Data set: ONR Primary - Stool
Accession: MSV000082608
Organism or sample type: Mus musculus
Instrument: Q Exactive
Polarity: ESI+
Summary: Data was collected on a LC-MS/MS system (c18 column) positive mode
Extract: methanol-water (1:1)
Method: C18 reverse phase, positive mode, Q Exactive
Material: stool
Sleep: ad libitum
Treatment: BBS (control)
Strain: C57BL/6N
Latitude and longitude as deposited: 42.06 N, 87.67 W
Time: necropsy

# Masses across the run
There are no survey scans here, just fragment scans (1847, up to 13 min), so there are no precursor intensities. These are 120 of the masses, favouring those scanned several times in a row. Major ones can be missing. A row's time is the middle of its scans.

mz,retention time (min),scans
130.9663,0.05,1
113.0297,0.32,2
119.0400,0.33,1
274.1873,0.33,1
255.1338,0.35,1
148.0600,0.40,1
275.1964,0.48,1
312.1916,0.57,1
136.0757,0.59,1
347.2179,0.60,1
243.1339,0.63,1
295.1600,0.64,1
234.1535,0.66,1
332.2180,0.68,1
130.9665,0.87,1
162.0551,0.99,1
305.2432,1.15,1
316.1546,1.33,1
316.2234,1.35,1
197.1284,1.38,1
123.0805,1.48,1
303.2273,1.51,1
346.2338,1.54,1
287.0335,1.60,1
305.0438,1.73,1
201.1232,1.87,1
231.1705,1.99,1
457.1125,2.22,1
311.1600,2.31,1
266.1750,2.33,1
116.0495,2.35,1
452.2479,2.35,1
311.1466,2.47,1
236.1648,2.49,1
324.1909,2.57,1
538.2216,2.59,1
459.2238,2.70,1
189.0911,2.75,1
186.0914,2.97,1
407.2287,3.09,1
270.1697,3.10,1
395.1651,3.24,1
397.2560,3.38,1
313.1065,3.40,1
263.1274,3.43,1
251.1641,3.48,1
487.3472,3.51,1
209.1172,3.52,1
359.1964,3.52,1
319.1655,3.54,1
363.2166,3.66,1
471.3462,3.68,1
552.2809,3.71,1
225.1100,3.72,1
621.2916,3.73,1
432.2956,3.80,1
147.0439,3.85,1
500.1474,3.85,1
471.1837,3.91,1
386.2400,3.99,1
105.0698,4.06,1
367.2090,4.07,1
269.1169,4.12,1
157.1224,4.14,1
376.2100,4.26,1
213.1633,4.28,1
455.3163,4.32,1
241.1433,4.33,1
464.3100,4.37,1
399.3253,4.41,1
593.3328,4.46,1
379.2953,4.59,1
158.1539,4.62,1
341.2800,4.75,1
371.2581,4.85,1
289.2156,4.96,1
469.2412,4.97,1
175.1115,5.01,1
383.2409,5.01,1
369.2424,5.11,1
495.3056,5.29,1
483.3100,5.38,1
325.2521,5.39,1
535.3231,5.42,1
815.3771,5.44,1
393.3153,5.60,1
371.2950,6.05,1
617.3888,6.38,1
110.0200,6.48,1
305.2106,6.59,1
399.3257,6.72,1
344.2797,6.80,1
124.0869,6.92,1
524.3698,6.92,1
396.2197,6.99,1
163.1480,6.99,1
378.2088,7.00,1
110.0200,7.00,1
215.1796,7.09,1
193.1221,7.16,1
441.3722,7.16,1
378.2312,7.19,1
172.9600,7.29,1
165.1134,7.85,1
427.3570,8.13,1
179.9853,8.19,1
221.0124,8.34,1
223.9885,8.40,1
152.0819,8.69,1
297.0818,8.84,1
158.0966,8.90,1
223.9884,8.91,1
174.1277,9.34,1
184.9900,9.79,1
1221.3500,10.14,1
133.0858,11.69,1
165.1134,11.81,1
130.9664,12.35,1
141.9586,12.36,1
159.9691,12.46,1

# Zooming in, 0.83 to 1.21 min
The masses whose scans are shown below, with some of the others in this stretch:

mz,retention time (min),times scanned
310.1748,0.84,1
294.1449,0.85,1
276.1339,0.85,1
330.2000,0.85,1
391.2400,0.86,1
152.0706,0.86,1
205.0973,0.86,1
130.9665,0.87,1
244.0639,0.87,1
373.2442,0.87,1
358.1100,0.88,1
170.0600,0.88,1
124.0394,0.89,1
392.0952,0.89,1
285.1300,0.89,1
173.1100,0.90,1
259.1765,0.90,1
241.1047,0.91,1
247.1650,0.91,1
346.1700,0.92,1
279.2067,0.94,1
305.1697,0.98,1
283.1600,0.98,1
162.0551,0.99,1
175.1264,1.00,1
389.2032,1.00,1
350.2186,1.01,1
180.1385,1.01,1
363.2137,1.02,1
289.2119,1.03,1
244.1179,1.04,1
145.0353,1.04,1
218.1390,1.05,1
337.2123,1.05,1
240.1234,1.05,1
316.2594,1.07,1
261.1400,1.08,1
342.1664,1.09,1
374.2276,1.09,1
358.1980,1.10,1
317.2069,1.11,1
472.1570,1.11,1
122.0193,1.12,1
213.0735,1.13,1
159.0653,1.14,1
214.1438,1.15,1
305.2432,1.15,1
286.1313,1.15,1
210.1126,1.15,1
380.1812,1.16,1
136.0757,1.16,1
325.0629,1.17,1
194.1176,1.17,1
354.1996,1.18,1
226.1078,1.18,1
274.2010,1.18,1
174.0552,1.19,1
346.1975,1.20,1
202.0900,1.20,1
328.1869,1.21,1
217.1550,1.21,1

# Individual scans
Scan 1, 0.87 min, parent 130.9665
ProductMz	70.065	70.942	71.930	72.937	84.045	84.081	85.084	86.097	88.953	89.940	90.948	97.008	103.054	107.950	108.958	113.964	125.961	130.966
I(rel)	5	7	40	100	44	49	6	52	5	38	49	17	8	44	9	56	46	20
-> Reads as inorganic or metal-containing ion.

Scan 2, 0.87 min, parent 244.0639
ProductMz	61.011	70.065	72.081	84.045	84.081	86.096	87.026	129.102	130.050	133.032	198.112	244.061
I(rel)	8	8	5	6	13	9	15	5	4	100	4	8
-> Likely formula C10H13NO4S ([M+H]+, ion C10H14NO4S+). A better scan would help confirm this.
Annotated peaks:
- 244.061 precursor
- 133.032 C5H9O2S+
- 87.026 C4H7S+
- 84.081 C5H10N+
- 84.045 C4H6NO+
- 72.081 C4H10N+
- 70.065 C4H8N+
- 61.011 C2H5S+

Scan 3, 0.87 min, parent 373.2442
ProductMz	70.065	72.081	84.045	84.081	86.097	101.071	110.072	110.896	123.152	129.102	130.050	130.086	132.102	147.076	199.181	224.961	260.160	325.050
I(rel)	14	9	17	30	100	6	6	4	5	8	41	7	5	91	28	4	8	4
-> [M+H]+ of C17H32N4O5; a weak lead is Ile-Ile-Gln, CCC(C)C(N)C(=O)NC(C(=O)NC(CCC(N)=O)C(=O)O)C(C)CC or something close to it.
Chance of each structure for C17H32N4O5 [M+H]+:
- Ile-Ile-Gln, CCC(C)C(N)C(=O)NC(C(=O)NC(CCC(N)=O)C(=O)O)C(C)CC 0.12
- Ile-Leu-Gln, CCC(C)C(N)C(=O)NC(CC(C)C)C(=O)NC(CCC(N)=O)C(=O)O 0.04
- Leu-Leu-Gln, CC(C)CC(N)C(=O)NC(CC(C)C)C(=O)NC(CCC(N)=O)C(=O)O 0.03
- something else 0.81
Annotated peaks:
- 260.160 C11H22N3O4+
- 199.181 C11H23N2O+
- 147.076 C5H11N2O3+
- 132.102 C6H14NO2+
- 130.086 C6H12NO2+
- 130.050 C5H8NO3+
- 129.102 C6H13N2O+
- 110.072 C5H8N3+
- 101.071 C4H9N2O+
- 86.097 C5H12N+
- 84.081 C5H10N+
- 84.045 C4H6NO+
- 72.081 C4H10N+
- 70.065 C4H8N+

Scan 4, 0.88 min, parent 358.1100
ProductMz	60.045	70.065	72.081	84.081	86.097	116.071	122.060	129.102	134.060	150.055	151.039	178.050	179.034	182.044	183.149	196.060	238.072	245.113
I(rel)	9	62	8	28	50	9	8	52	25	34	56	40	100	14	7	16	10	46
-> Low-mass fragments fit 129.102 C6H13N2O+, 122.060 C7H8NO+, 116.071 C5H10NO2+, 86.097 C5H12N+, 84.081 C5H10N+, 72.081 C4H10N+, 70.065 C4H8N+, 60.045 C2H6NO+.

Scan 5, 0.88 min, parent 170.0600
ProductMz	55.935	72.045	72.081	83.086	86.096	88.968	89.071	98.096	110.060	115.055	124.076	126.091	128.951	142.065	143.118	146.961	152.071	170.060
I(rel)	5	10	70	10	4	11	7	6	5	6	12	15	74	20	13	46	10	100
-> Tentative composition C11H8NO+.

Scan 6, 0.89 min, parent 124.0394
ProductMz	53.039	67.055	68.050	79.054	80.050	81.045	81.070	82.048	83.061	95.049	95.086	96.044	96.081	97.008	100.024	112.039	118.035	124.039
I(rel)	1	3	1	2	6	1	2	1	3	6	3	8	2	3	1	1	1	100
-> Likely formula C6H5NO2 ([M+H]+, ion C6H6NO2+).

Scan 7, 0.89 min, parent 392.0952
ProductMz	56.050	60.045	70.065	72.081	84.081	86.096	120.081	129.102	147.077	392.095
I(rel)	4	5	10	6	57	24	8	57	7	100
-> Likely formula C16H19NO9 ([M+Na]+, ion C16H19NNaO9+). This ion alone may not settle the call.
Annotated peaks:
- 392.095 precursor
- 120.081 C8H10N+
- 86.096 C5H12N+
- 84.081 C5H10N+
- 72.081 C4H10N+
- 70.065 C4H8N+
- 60.045 C2H6NO+
- 56.050 C3H6N+

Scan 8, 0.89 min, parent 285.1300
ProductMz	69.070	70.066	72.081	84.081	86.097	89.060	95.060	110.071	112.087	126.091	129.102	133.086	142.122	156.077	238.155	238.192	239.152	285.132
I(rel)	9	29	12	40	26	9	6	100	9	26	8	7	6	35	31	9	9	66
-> Low-mass fragments fit 142.122 C8H16NO+, 133.086 C6H13O3+, 110.071 C5H8N3+, 89.060 C4H9O2+, 84.081 C5H10N+, 72.081 C4H10N+, 70.066 C4H8N+, 69.070 C5H9+. Formula candidates: C10H17N6O4+ 0.19.

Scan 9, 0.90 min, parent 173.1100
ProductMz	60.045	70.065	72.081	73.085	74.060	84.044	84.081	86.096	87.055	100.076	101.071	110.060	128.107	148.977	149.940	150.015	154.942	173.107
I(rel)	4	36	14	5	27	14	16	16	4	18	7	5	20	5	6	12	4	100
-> Tentative composition C11H13N2+.

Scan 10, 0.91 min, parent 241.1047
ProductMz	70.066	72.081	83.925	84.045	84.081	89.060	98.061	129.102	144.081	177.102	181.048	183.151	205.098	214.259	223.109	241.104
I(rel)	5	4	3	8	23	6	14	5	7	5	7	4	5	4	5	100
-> Low-mass fragments fit 144.081 C10H10N+, 129.102 C6H13N2O+, 98.061 C5H8NO+, 89.060 C4H9O2+, 84.081 C5H10N+, 84.045 C4H6NO+, 72.081 C4H10N+, 70.066 C4H8N+.

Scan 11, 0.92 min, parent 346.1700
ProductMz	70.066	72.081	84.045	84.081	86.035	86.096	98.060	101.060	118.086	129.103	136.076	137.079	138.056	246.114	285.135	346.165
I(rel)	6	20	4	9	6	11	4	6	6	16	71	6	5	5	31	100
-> Low-mass fragments fit 138.056 C7H8NO2+, 136.076 C8H10NO+, 129.103 C6H13N2O+, 118.086 C5H12NO2+, 101.060 C5H9O2+, 98.060 C5H8NO+, 86.096 C5H12N+, 84.081 C5H10N+, 84.045 C4H6NO+, 72.081 C4H10N+, 70.066 C4H8N+.

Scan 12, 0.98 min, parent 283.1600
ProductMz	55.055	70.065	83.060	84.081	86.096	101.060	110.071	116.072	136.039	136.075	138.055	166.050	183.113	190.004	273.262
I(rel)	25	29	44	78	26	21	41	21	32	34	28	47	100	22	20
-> Low-mass fragments fit 110.071 C5H8N3+, 86.096 C5H12N+, 84.081 C5H10N+, 83.060 C4H7N2+, 70.065 C4H8N+, 55.055 C4H7+.

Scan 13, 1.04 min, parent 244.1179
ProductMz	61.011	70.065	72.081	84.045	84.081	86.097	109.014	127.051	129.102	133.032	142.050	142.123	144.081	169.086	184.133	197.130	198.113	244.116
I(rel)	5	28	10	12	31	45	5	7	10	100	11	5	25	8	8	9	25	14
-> Tentative composition C11H18NO5+.
Annotated peaks:
- 244.116 precursor
- 198.113 C10H16NO3+ (CH2O2 lost)
- 169.086 C9H13O3+ (C2H5NO2 lost)
- 144.081 C10H10N+
- 142.123 C8H16NO+
- 142.050 C6H8NO3+
- 109.014 C2H5O5+
- 86.097 C5H12N+
- 84.081 C5H10N+
- 84.045 C4H6NO+
- 72.081 C4H10N+
- 70.065 C4H8N+

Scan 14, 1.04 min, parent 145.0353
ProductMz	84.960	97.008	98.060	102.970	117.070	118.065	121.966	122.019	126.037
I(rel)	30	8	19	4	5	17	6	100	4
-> Unknown.

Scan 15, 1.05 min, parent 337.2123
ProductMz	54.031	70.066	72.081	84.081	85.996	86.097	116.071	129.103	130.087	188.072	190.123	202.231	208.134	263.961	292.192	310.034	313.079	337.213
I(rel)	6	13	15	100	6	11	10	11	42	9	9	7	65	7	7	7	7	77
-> Tentative composition C18H29N2O4+. The call may need more than this one scan.
Annotated peaks:
- 337.213 precursor
- 292.192 C17H26NO3+ (CH3NO lost)
- 208.134 C12H18NO2+
- 190.123 C12H16NO+
- 130.087 C6H12NO2+
- 129.103 C6H13N2O+
- 116.071 C5H10NO2+
- 86.097 C5H12N+
- 84.081 C5H10N+
- 72.081 C4H10N+
- 70.066 C4H8N+

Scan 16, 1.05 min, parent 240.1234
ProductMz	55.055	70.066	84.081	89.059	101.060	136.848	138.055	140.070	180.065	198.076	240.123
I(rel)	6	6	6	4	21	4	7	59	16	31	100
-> Tentative composition C12H18NO4+. A better scan would help confirm this.
Annotated peaks:
- 240.123 precursor
- 198.076 C9H12NO4+ (C3H6 lost)
- 180.065 C9H10NO3+ (C3H8O lost)
- 140.070 C7H10NO2+
- 138.055 C7H8NO2+
- 101.060 C5H9O2+
- 89.059 C4H9O2+
- 84.081 C5H10N+
- 70.066 C4H8N+
- 55.055 C4H7+

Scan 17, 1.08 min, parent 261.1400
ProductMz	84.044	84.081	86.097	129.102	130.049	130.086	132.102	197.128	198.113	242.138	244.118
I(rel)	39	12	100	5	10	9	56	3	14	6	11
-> Low-mass fragments fit 132.102 C6H14NO2+, 86.097 C5H12N+, 84.081 C5H10N+, 84.044 C4H6NO+.

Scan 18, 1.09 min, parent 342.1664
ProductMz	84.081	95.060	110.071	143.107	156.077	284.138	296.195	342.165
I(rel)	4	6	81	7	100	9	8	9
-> Tentative composition C15H24N3O6+. A better scan would help confirm this.
Annotated peaks:
- 342.165 precursor
- 156.077 C6H10N3O2+
- 143.107 C8H15O2+
- 110.071 C5H8N3+
- 95.060 C5H7N2+
- 84.081 C5H10N+

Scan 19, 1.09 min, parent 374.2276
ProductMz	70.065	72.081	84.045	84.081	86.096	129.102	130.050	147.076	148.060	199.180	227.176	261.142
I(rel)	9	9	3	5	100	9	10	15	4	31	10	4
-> [M+H]+ of C17H31N3O6; a weak lead is Ile-Ile-Glu, CCC(C)C(N)C(=O)NC(C(=O)NC(CCC(=O)O)C(=O)O)C(C)CC or something close to it.
Chance of each structure for C17H31N3O6 [M+H]+:
- Ile-Ile-Glu, CCC(C)C(N)C(=O)NC(C(=O)NC(CCC(=O)O)C(=O)O)C(C)CC 0.16
- Leu-Leu-Glu, CC(C)CC(N)C(=O)NC(CC(C)C)C(=O)NC(CCC(=O)O)C(=O)O 0.10
- Ile-Leu-Glu, CCC(C)C(N)C(=O)NC(CC(C)C)C(=O)NC(CCC(=O)O)C(=O)O 0.07
- Leu-Ile-Glu, CCC(C)C(NC(=O)C(N)CC(C)C)C(=O)NC(CCC(=O)O)C(=O)O 0.05
- something else 0.62
Annotated peaks:
- 227.176 C12H23N2O2+
- 199.180 C11H23N2O+
- 147.076 C5H11N2O3+
- 130.050 C5H8NO3+
- 129.102 C6H13N2O+
- 86.096 C5H12N+
- 84.081 C5H10N+
- 72.081 C4H10N+
- 70.065 C4H8N+

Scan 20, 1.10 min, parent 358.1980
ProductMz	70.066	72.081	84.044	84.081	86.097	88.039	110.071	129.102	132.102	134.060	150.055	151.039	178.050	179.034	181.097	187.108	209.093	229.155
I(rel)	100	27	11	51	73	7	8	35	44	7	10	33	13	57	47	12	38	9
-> Likely formula C16H27N3O6 ([M+H]+, ion C16H28N3O6+). A better scan would help confirm this.
Chance of each structure for C16H27N3O6 [M+H]+:
- Glu-Pro-Ile, CCC(C)C(NC(=O)C1CCCN1C(=O)C(N)CCC(=O)O)C(=O)O 0.11
- Glu-Pro-Leu, CC(C)CC(NC(=O)C1CCCN1C(=O)C(N)CCC(=O)O)C(=O)O 0.06
- Glu-Ile-Pro, CCC(C)C(NC(=O)C(N)CCC(=O)O)C(=O)N1CCCC1C(=O)O 0.04
- something else 0.79
Annotated peaks:
- 229.155 C11H21N2O3+
- 209.093 C10H13N2O3+
- 187.108 C8H15N2O3+
- 181.097 C9H13N2O2+
- 179.034 C9H7O4+
- 178.050 C9H8NO3+
- 151.039 C8H7O3+
- 150.055 C8H8NO2+
- 134.060 C8H8NO+
- 132.102 C6H14NO2+
- 129.102 C6H13N2O+
- 110.071 C5H8N3+
- 88.039 C3H6NO2+
- 86.097 C5H12N+
- 84.081 C5H10N+
- 84.044 C4H6NO+
- 72.081 C4H10N+
- 70.066 C4H8N+

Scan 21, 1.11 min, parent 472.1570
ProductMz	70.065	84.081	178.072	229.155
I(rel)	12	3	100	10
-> Tentatively 10-Formyldihydrofolate, Nc1nc2c(c(=O)[nH]1)N=C(CN(C=O)c1ccc(C(=O)NC(CCC(=O)O)C(=O)O)cc1)CN2 (C20H21N7O7, [M+H]+).
Chance of each structure for C20H21N7O7 [M+H]+:
- 10-Formyldihydrofolate, Nc1nc2c(c(=O)[nH]1)N=C(CN(C=O)c1ccc(C(=O)NC(CCC(=O)O)C(=O)O)cc1)CN2 0.65
- Nc1nc2c(c(=O)[nH]1)N=C(CNc1ccc(C(=O)NC(CCC(=O)OC=O)C(=O)O)cc1)CN2 0.07
- Nc1nc2c(c(=O)[nH]1)N(C=O)C(CNc1ccc(C(=O)NC(CCC(=O)O)C(=O)O)cc1)C=N2 0.05
- Nc1nc2c(c(=O)[nH]1)N=C(CNc1ccc(C(=O)N(C=O)C(CCC(=O)O)C(=O)O)cc1)CN2 0.04
- something else 0.19
Annotated peaks:
- 178.072 C7H8N5O+
- 70.065 C4H8N+

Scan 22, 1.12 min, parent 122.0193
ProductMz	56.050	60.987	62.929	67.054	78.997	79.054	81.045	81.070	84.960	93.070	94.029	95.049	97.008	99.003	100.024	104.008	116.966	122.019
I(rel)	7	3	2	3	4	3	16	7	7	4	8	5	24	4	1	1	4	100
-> Unknown.

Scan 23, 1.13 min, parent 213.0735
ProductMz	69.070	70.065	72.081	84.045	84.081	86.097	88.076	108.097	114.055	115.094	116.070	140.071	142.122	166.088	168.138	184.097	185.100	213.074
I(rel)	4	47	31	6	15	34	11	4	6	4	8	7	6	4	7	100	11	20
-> Low-mass fragments fit 140.071 C7H10NO2+, 84.045 C4H6NO+, 70.065 C4H8N+.

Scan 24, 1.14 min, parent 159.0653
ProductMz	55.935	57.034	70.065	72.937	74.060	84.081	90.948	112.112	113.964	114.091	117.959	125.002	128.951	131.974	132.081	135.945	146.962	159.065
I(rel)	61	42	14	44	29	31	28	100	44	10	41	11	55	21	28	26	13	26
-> Low-mass fragments fit 57.034 C3H5O+.

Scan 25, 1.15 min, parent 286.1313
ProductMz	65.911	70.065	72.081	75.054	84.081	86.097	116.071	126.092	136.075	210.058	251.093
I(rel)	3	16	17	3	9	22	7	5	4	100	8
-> Low-mass fragments fit 116.071 C5H10NO2+, 86.097 C5H12N+, 84.081 C5H10N+, 72.081 C4H10N+, 70.065 C4H8N+.

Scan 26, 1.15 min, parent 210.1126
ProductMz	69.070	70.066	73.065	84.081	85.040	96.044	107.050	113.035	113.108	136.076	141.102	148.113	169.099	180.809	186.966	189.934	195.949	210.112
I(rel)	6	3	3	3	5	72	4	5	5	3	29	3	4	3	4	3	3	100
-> Likely formula C11H15NO3 ([M+H]+, ion C11H16NO3+). A better scan would help confirm this.
Annotated peaks:
- 210.112 precursor
- 148.113 C10H14N+ (CH2O3 lost)
- 107.050 C7H7O+
- 96.044 C5H6NO+
- 84.081 C5H10N+
- 73.065 C4H9O+
- 70.066 C4H8N+
- 69.070 C5H9+

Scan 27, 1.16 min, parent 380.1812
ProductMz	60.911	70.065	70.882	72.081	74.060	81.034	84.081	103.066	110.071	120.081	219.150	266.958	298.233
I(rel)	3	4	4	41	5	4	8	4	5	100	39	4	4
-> Elutes with scan 20, and together they fit one molecule, C16H27N3O6, as [M+H]+ there and [M+Na]+ here. Going by this scan only: [M+H]+ of C18H25N3O6; a weak lead is Val-Phe-Asp, CC(C)C(N)C(=O)NC(Cc1ccccc1)C(=O)NC(CC(=O)O)C(=O)O or something close to it.
Annotated peaks:
- 219.150 C13H19N2O+
- 120.081 C8H10N+
- 110.071 C5H8N3+
- 84.081 C5H10N+
- 74.060 C3H8NO+
- 72.081 C4H10N+

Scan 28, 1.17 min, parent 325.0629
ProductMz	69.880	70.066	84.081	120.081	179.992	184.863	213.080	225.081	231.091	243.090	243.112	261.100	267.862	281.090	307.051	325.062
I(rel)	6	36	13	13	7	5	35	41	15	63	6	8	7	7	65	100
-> Low-mass fragments fit 120.081 C8H10N+, 84.081 C5H10N+, 70.066 C4H8N+.

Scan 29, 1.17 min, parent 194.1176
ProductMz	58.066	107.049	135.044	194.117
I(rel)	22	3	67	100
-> Likely formula C11H16NO2 ([M]+, ion C11H16NO2+).
Chance of each structure for C11H16NO2 [M]+:
- (4-carboxyphenyl)methyl-trimethylazanium, C[N+](C)(C)Cc1ccc(C(=O)O)cc1 0.50
- (3-carboxyphenyl)methyl-trimethylazanium, C[N+](C)(C)Cc1cccc(C(=O)O)c1 0.06
- something else 0.44
Annotated peaks:
- 194.117 precursor
- 135.044 C8H7O2+ (C3H9N lost)
- 107.049 C7H7O+ (C4H9NO lost)
- 58.066 C3H8N+

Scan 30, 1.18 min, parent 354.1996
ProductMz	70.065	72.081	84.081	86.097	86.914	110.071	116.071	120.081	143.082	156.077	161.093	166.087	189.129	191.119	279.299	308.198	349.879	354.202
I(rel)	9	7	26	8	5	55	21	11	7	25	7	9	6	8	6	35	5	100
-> Low-mass fragments fit 120.081 C8H10N+, 116.071 C5H10NO2+, 110.071 C5H8N3+, 86.097 C5H12N+, 84.081 C5H10N+, 72.081 C4H10N+, 70.065 C4H8N+.

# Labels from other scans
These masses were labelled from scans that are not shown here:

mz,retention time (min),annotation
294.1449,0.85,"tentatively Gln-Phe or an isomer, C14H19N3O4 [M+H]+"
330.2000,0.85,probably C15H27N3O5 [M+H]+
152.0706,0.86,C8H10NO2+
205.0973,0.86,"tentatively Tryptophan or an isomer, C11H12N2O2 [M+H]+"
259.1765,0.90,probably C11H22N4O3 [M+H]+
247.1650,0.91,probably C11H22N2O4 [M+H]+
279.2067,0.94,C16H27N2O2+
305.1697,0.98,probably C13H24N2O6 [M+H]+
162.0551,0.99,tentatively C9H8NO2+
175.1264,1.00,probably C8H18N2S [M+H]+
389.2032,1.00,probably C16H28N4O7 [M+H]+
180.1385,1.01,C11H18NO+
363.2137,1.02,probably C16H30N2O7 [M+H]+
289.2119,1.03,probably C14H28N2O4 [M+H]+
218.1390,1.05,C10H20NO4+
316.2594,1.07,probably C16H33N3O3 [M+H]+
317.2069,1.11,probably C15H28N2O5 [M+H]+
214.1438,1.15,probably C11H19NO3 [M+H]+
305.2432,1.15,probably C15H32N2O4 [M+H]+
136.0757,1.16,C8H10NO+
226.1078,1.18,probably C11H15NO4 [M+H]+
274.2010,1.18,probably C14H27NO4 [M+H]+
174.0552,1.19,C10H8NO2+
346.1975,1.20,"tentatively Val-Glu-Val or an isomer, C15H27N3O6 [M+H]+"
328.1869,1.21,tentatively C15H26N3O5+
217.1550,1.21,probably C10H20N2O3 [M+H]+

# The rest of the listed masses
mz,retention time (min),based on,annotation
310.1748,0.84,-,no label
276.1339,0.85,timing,probably [M+H-H2O]+ of the molecule that gives 294.1449 (tentatively Gln-Phe or an isomer)
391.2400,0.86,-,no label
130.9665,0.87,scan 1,probably an inorganic or metal-containing ion
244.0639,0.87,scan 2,probably C10H13NO4S [M+H]+
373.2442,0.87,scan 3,"tentatively Ile-Ile-Gln or an isomer, C17H32N4O5 [M+H]+"
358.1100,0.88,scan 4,no label
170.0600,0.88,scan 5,tentatively C11H8NO+
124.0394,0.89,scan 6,probably C6H5NO2 [M+H]+
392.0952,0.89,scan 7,probably C16H19NO9 [M+Na]+
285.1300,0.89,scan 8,no label
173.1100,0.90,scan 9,tentatively C11H13N2+
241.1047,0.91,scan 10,no label
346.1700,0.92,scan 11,no label
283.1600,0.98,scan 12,no label
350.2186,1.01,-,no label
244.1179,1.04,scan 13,tentatively C11H18NO5+
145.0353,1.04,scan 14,no label
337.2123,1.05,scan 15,tentatively C18H29N2O4+
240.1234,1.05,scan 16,tentatively C12H18NO4+
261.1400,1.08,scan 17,no label
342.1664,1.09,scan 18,tentatively C15H24N3O6+
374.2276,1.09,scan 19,"tentatively Ile-Ile-Glu or an isomer, C17H31N3O6 [M+H]+"
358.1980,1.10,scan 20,probably C16H27N3O6 [M+H]+
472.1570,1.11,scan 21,"tentatively 10-Formyldihydrofolate, C20H21N7O7 [M+H]+"
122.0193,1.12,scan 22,no label
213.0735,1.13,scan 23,no label
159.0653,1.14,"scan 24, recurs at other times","no label (perhaps background, or a peak's tail)"
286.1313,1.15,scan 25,no label
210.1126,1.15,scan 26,probably C11H15NO3 [M+H]+
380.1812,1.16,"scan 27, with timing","tentatively Val-Phe-Asp or an isomer, C18H25N3O6 [M+H]+, though it may just be [M+Na]+ of the molecule that gives 358.1980 (C16H27N3O6)"
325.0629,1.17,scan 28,no label
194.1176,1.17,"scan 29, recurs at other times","probably C11H16NO2 [M]+ (perhaps background, or a peak's tail)"
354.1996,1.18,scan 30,no label
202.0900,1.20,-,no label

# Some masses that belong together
- At 0.85 min, 2 masses probably come from one molecule, tentatively Gln-Phe or an isomer (C14H19N3O4): 294.1449 [M+H]+ and 276.1339 [M+H-H2O]+.